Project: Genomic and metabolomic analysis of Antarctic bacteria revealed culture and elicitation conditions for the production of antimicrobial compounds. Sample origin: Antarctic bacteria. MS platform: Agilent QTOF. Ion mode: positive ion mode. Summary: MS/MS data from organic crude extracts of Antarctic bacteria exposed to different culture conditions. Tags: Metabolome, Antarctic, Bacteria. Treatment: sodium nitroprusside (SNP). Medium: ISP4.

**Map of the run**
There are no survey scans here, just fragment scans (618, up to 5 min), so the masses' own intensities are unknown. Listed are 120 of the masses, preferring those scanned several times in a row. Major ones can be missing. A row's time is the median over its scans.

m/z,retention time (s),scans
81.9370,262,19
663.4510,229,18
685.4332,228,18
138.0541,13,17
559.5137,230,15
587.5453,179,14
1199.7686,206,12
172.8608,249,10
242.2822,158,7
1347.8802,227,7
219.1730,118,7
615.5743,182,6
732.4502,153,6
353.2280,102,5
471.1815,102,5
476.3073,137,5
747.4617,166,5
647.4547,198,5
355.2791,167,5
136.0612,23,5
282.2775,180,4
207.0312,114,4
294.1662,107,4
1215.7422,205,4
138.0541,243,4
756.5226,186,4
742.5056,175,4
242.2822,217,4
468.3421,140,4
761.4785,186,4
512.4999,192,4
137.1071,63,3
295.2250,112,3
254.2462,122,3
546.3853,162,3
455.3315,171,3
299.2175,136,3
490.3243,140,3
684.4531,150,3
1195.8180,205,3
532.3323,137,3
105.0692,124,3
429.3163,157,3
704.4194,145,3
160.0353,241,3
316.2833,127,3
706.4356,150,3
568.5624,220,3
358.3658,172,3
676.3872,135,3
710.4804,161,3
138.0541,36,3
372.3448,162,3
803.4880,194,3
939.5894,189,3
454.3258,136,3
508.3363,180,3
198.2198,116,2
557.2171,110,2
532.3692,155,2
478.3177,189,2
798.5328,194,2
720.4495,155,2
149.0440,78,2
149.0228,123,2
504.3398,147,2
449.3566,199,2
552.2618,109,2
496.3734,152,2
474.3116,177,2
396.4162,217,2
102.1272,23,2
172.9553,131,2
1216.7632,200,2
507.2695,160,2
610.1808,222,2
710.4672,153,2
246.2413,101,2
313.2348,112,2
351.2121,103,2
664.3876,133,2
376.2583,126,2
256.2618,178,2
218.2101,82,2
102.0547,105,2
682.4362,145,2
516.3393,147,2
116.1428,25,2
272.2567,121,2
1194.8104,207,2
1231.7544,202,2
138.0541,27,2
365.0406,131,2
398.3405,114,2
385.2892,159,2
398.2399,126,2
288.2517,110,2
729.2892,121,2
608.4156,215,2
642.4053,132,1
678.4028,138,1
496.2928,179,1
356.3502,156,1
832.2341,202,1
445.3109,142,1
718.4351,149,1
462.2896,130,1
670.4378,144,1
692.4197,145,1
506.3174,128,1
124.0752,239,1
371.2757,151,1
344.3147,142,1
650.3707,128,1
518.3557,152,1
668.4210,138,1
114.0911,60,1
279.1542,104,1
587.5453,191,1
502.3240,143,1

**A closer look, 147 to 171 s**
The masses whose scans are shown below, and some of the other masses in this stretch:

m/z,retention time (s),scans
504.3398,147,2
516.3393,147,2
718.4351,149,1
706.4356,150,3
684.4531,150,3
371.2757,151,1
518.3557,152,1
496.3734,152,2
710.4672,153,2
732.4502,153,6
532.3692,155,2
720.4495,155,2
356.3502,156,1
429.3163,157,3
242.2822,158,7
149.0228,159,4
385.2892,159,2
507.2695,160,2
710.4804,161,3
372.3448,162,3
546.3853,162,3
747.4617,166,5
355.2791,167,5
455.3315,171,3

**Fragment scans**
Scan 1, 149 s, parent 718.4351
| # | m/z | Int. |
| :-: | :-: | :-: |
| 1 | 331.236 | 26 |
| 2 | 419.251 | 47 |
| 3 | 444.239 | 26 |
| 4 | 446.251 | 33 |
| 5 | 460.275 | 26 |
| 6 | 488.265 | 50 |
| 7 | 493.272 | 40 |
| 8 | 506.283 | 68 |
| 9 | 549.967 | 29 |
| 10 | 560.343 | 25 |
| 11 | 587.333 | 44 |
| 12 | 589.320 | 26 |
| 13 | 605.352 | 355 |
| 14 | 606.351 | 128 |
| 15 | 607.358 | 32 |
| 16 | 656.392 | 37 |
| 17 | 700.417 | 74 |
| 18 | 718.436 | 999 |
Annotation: Tentative composition C35H61N5NaO9+. This ion alone may not settle the call.
Fragment ions: 718.436: C35H61N5NaO9+ (precursor) | 700.417: C35H59N5NaO8+ loss of H2O

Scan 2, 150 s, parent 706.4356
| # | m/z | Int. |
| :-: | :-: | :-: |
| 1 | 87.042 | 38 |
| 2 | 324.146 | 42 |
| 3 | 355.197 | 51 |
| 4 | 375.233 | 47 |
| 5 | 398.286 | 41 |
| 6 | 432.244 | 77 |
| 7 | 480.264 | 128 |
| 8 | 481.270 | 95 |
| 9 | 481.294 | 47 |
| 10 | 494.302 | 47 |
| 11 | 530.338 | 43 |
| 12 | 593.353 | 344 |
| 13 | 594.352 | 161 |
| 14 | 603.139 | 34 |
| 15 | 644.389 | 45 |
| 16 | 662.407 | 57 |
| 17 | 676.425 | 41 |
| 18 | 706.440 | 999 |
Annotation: Ion C34H61N5NaO9+, likely [M+Na]+ of C34H61N5O9; structure open. A better scan would help confirm this.
Structure candidates for C34H61N5O9 [M+Na]+, most likely first: Stephensiolide K, CCCCCCCCCCCC(=O)NC1C(=O)NC(CO)C(=O)NC(CO)C(=O)NC(C(C)CC)C(=O)NC(C(C)CC)C(=O)OC1C, p=0.17 | CCCCCCC1CC(=O)NC(CC(C)C)C(=O)NC(CO)C(=O)NC(C(C)O)C(=O)NC(CC(C)C)C(=O)NC(C(C)CC)C(=O)O1 (in silico), p=0.03 | other, p=0.80
Fragment ions: 706.440: C34H61N5NaO9+ (precursor) | 676.425: C33H59N5NaO8+ loss of CH2O | 644.389: C33H55N3NaO8+ loss of CH6N2O

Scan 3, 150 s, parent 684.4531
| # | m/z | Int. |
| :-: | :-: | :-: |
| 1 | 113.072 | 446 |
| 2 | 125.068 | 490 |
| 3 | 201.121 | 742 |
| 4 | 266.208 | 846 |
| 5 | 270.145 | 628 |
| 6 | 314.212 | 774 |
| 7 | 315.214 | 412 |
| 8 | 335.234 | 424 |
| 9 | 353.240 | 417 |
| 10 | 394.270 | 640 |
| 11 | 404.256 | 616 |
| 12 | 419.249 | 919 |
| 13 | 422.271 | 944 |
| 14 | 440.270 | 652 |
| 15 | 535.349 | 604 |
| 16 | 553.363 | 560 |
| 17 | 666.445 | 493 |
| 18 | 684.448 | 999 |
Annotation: Appears at about the same time as scan 2, and together they fit one molecule, C34H61N5O9, as [M+Na]+ there and [M+H]+ here. That would make the ion C34H62N5O9+.
Structure candidates for C34H61N5O9 [M+H]+, most likely first: Stephensiolide K, CCCCCCCCCCCC(=O)NC1C(=O)NC(CO)C(=O)NC(CO)C(=O)NC(C(C)CC)C(=O)NC(C(C)CC)C(=O)OC1C, p=0.12 | other, p=0.88
Fragment ions: 684.448: C34H62N5O9+ (precursor) | 666.445: C34H60N5O8+ loss of H2O | 404.256: C22H34N3O4+ | 394.270: C21H36N3O4+ | 314.212: C20H28NO2+ | 266.208: C11H28N3O4+

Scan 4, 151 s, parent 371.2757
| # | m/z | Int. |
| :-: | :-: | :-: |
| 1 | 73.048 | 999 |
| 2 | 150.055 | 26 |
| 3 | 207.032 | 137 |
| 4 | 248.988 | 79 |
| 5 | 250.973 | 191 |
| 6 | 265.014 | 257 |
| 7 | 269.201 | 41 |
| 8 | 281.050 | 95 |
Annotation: Reads as siloxane background ion.

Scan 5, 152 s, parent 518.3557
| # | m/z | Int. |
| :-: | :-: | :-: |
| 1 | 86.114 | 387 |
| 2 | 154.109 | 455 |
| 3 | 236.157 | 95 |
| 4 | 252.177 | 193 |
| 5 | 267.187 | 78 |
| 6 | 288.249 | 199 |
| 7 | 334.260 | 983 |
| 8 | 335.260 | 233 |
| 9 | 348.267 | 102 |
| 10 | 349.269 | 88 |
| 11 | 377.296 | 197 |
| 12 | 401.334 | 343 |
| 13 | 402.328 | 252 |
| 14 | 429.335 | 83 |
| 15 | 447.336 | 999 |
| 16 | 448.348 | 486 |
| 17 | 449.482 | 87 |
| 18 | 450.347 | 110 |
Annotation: Formula candidates: C29H48N3O5+ 0.12.

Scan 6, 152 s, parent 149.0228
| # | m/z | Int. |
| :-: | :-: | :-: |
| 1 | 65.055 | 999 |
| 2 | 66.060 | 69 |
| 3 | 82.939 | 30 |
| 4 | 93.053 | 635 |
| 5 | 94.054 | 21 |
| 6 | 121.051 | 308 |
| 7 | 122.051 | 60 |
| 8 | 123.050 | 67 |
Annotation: Composition C8H5O3+; not identified further. A better scan would help confirm this. Much of the strong signal is not assigned to this ion.

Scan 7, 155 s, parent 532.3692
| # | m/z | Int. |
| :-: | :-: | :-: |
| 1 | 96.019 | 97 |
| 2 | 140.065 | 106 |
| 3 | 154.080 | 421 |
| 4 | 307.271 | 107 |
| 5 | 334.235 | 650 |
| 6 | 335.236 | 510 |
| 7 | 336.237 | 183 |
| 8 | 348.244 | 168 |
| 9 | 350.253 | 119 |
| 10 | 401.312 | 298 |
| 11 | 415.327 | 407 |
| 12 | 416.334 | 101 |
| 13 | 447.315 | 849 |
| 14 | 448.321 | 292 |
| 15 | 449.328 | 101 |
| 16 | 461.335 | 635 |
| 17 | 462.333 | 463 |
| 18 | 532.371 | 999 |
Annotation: Not annotated.

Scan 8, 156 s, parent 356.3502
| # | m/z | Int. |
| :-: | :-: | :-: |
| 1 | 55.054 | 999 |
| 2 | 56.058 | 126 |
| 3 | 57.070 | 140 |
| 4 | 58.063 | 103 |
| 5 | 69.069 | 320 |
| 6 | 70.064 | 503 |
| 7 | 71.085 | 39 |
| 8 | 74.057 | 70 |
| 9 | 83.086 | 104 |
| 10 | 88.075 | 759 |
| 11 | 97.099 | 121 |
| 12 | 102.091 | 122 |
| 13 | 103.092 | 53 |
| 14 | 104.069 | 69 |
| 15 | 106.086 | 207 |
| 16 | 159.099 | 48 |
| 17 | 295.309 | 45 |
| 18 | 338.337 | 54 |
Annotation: Tentatively n-oleyldiethanolamine, CCCCCCCCC=CCCCCCCCCN(CCO)CCO or a related isomer (C22H45NO2, [M+H]+).
Fragment ions: 106.086: C4H12NO2+ | 104.069: C4H10NO2+ | 102.091: C5H12NO+ | 97.099: C7H13+ | 88.075: C4H10NO+ | 83.086: C6H11+ | 70.064: C4H8N+ | 69.069: C5H9+ | 57.070: C4H9+ | 55.054: C4H7+

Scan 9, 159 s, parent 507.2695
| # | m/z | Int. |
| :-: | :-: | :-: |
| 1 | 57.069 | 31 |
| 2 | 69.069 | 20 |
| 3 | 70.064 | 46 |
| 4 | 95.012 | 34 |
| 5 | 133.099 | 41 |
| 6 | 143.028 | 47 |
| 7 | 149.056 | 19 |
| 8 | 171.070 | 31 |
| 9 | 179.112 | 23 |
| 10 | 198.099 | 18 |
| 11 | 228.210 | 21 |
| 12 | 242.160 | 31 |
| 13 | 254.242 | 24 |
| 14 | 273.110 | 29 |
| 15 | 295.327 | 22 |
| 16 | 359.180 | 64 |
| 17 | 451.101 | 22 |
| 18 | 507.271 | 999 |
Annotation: Low-mass fragments fit 70.064 C4H8N+, 69.069 C5H9+, 57.069 C4H9+. Commonly read as 70.064 (proline immonium), though other structures fit.

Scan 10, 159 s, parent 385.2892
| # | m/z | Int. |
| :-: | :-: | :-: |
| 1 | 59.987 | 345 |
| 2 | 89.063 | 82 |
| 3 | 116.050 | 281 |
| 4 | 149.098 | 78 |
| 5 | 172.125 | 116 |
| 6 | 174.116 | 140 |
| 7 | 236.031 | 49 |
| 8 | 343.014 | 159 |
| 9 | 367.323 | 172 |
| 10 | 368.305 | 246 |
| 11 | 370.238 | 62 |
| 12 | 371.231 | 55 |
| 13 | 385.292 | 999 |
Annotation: Composition C20H42NaO5+; not identified further. This ion alone may not settle the call.

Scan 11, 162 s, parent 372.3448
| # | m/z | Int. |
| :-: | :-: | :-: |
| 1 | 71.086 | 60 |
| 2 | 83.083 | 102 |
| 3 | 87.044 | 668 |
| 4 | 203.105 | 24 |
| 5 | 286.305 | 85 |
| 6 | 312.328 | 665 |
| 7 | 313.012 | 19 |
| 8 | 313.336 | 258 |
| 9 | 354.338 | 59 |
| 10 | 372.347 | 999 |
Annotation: Ion C22H46NO3+, likely [M+H]+ of C22H45NO3; structure open.
Structure candidates for C22H45NO3 [M+H]+, most likely first: CCCCCCCCCCCCCCCCN(CCO)CCOC(C)=O (in silico), p=0.17 | other, p=0.83
Fragment ions: 372.347: C22H46NO3+ (precursor) | 354.338: C22H44NO2+ loss of H2O | 87.044: C4H7O2+ | 71.086: C5H11+

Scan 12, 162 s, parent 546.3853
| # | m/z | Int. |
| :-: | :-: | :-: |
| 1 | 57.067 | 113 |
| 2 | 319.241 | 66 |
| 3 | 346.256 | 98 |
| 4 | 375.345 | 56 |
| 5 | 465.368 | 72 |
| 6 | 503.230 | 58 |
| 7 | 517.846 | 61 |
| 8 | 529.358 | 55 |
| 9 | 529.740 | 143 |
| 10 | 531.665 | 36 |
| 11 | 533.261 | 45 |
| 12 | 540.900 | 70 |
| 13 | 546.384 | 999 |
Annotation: Tentative composition C29H53N3NaO5+. A better scan would help confirm this.

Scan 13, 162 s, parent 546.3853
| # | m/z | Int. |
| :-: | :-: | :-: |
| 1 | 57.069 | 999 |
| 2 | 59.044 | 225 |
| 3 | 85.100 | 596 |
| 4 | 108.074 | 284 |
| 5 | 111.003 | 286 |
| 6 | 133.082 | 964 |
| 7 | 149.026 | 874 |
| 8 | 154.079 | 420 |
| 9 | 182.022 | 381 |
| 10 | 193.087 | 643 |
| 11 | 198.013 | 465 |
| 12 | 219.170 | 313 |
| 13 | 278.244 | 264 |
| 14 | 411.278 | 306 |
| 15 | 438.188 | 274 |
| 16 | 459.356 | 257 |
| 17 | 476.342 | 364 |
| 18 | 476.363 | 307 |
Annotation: Ion C29H53N3NaO5+, likely [M+Na]+ of C29H53N3O5; structure open. A better scan would help confirm this.
Fragment ions: 476.342: C25H47N3NaO4+ loss of C4H6O | 411.278: C20H40N2NaO5+ loss of C9H13N | 193.087: C11H13O3+ | 85.100: C6H13+ | 57.069: C4H9+

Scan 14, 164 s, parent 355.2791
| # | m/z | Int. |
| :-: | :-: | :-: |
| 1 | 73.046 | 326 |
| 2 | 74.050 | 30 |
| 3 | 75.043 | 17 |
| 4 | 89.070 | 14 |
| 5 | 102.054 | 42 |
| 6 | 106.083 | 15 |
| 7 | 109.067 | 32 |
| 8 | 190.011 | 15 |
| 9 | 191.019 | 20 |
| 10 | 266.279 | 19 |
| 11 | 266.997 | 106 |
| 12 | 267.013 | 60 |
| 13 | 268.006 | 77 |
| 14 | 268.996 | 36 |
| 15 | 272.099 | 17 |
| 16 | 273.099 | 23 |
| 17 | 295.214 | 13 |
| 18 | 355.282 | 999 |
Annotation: Reads as siloxane background ion. A better scan would help confirm this.

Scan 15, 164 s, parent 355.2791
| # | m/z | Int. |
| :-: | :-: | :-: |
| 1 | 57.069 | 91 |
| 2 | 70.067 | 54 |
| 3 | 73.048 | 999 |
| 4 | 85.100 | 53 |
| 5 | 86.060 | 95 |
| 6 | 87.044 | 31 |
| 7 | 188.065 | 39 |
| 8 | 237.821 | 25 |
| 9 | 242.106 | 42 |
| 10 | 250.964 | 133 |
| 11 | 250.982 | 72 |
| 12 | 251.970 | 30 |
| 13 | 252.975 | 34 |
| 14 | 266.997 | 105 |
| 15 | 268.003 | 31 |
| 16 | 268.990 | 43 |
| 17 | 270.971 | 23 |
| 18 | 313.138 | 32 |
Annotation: Reads as siloxane background ion. A better scan would help confirm this.

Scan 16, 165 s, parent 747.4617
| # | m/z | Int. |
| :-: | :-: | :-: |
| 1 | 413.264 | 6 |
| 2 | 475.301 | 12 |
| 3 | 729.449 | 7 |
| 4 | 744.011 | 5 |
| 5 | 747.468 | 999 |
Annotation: Tentatively Nigericin, COC1CC(CC2CCC(C)C(C(C)C(=O)O)O2)OC2(OC(C)(C3CCC(C)(C4OC(C5OC(O)(CO)C(C)CC5C)CC4C)O3)CC2C)C1C or a related isomer (C40H68O11, [M+Na]+).
Structure candidates for C40H68O11 [M+Na]+, most likely first: Nigericin, COC1CC(CC2CCC(C)C(C(C)C(=O)O)O2)OC2(OC(C)(C3CCC(C)(C4OC(C5OC(O)(CO)C(C)CC5C)CC4C)O3)CC2C)C1C, p=0.41 | Abierixin, COC1CC(CC(O)CCC(C)C=C(C)C(=O)O)OC2(OC(C)(C3CCC(C)(C4OC(C5OC(O)(CO)C(C)CC5C)CC4C)O3)CC2C)C1C, p=0.14 | COC(=O)C(C)C=C(C)CCC(O)CC1CC(O)C(C)C2(O1)OC(C)(C1CCC(C)(C3OC(C4OC(O)(CO)C(C)CC4C)CC3C)O1)CC2C (in silico), p=0.03 | CC(=CC(C)C(=O)O)CCCC(O)CC1CC(O)C(C)C2(O1)OC(C)(C1CCC(C)(C3OC(C4OC(O)(CO)C(C)CC4C)CC3C)O1)CC2C (in silico), p=0.03 | other, p=0.39
Fragment ions: 747.468: C40H68NaO11+ (precursor) | 729.449: C40H66NaO10+ loss of H2O

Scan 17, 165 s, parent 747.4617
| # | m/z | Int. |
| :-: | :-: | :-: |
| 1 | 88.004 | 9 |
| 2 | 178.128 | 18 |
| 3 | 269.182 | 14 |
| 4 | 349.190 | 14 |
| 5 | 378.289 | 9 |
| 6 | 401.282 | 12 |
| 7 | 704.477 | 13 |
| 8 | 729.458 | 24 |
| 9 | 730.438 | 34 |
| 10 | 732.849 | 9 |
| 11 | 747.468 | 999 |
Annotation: Composition C40H68NaO11+; not identified further. A better scan would help confirm this.

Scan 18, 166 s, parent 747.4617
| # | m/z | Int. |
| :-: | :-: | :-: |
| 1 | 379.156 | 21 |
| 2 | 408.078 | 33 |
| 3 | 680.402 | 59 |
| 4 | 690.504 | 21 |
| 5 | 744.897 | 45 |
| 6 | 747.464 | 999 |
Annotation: Composition C40H68NaO11+; not identified further. A better scan would help confirm this.

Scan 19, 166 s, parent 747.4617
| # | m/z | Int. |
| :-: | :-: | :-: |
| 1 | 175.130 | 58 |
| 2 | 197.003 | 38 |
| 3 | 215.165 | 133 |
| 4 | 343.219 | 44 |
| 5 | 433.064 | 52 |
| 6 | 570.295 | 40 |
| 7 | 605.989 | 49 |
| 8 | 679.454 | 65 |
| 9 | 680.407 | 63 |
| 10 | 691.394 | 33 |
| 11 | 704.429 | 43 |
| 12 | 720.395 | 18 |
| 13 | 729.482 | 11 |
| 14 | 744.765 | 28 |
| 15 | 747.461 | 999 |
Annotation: Composition C40H68NaO11+; not identified further. A better scan would help confirm this.

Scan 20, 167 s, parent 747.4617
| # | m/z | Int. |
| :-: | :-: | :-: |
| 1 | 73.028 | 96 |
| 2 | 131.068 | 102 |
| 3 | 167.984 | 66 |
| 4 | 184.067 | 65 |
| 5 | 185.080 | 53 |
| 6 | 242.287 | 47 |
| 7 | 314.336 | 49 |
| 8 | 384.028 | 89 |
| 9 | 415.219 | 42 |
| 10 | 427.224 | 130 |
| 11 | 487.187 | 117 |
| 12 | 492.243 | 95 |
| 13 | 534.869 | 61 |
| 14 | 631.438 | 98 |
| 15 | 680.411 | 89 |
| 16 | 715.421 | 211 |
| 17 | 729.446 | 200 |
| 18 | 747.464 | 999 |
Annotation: Composition C40H68NaO11+; not identified further. A better scan would help confirm this.

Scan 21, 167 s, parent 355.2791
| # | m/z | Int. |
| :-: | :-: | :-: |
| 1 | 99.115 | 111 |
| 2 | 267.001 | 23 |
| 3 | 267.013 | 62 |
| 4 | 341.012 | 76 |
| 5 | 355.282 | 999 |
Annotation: Reads as siloxane background ion. A better scan would help confirm this.

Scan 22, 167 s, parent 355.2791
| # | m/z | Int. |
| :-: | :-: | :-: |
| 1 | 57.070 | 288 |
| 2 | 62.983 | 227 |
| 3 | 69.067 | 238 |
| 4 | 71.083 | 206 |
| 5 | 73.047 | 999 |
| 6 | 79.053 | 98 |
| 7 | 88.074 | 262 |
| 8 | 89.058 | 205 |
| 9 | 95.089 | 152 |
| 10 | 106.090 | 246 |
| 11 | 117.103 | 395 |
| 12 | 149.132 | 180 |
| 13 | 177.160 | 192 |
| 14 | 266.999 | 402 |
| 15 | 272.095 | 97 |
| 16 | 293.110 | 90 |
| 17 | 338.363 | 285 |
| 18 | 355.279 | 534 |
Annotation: Reads as siloxane background ion. A better scan would help confirm this.

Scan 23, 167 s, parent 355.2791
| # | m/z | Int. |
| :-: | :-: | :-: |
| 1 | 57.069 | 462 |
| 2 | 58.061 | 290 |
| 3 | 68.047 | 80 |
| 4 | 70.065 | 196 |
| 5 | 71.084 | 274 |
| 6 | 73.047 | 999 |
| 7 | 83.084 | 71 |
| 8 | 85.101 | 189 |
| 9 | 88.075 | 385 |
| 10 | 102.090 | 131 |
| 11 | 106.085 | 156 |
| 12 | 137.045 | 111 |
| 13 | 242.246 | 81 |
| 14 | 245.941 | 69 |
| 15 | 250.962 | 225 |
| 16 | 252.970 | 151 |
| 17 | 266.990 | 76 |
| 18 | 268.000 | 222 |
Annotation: Reads as siloxane background ion. A better scan would help confirm this.

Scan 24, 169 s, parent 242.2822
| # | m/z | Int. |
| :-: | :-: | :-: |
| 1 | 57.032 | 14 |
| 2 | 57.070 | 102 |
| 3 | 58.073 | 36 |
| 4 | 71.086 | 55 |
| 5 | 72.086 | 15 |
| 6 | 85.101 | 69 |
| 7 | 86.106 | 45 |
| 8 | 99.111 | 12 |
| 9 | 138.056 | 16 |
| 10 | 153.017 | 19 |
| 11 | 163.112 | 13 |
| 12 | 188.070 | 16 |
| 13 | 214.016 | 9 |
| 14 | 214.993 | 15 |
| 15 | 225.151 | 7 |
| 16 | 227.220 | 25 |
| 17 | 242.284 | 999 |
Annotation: Composition C16H36N+; not identified further. A better scan would help confirm this.
Fragment ions: 242.284: C16H36N+ (precursor) | 85.101: C6H13+ loss of C10H23N | 71.086: C5H11+ loss of C11H25N | 57.070: C4H9+ loss of C12H27N

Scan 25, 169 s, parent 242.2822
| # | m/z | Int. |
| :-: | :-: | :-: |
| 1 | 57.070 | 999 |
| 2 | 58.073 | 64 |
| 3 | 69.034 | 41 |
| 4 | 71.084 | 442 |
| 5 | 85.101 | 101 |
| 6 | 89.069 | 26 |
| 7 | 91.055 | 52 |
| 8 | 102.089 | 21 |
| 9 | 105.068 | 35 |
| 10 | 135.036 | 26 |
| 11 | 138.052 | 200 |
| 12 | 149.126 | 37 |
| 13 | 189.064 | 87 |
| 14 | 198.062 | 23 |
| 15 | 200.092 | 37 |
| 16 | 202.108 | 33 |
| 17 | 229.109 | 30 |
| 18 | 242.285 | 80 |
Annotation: Composition C16H36N+; not identified further. Class: Organonitrogen compounds. A better scan would help confirm this.
Fragment ions: 242.285: C16H36N+ (precursor) | 85.101: C6H13+ loss of C10H23N | 71.084: C5H11+ loss of C11H25N | 57.070: C4H9+ loss of C12H27N

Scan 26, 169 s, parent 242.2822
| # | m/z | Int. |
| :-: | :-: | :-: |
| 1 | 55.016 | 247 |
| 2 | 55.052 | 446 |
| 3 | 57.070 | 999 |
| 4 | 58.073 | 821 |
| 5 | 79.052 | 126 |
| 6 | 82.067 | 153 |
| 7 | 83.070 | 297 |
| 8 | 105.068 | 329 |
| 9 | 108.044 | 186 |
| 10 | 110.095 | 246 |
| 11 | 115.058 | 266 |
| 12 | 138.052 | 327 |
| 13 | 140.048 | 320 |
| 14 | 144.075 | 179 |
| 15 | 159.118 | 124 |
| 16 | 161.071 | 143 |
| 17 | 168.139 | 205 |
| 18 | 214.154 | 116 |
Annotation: Tentative composition C16H36N+. Much of the strong signal is not assigned to this ion.

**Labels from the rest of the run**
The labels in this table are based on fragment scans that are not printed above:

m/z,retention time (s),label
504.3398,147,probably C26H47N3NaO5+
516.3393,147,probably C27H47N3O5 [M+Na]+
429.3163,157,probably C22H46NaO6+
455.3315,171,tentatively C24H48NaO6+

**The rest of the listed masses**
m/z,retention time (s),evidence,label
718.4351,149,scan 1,tentatively C35H61N5NaO9+
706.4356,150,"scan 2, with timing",probably [M+Na]+ of the molecule that gives 684.4531 (C34H61N5O9)
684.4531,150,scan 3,probably C34H61N5O9 [M+H]+
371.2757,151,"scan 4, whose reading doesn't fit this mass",no label
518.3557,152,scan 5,no label
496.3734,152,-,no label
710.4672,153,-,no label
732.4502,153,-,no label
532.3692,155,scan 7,no label
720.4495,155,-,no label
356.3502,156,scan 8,"tentatively n-oleyldiethanolamine or an isomer, C22H45NO2 [M+H]+, usually a lab contaminant"
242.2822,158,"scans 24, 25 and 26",probably C16H36N+
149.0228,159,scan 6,probably C8H5O3+ (the spectrum may be mixed)
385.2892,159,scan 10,probably C20H42NaO5+
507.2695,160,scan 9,no label
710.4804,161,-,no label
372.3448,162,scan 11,probably C22H45NO3 [M+H]+
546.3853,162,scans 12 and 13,probably C29H53N3O5 [M+Na]+
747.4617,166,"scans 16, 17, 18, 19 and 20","tentatively Nigericin or an isomer, C40H68O11 [M+Na]+"
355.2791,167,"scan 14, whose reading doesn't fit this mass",no label

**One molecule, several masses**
- At 150 s, 2 masses probably come from one molecule, C34H61N5O9: 684.4531 [M+H]+ and 706.4356 [M+Na]+.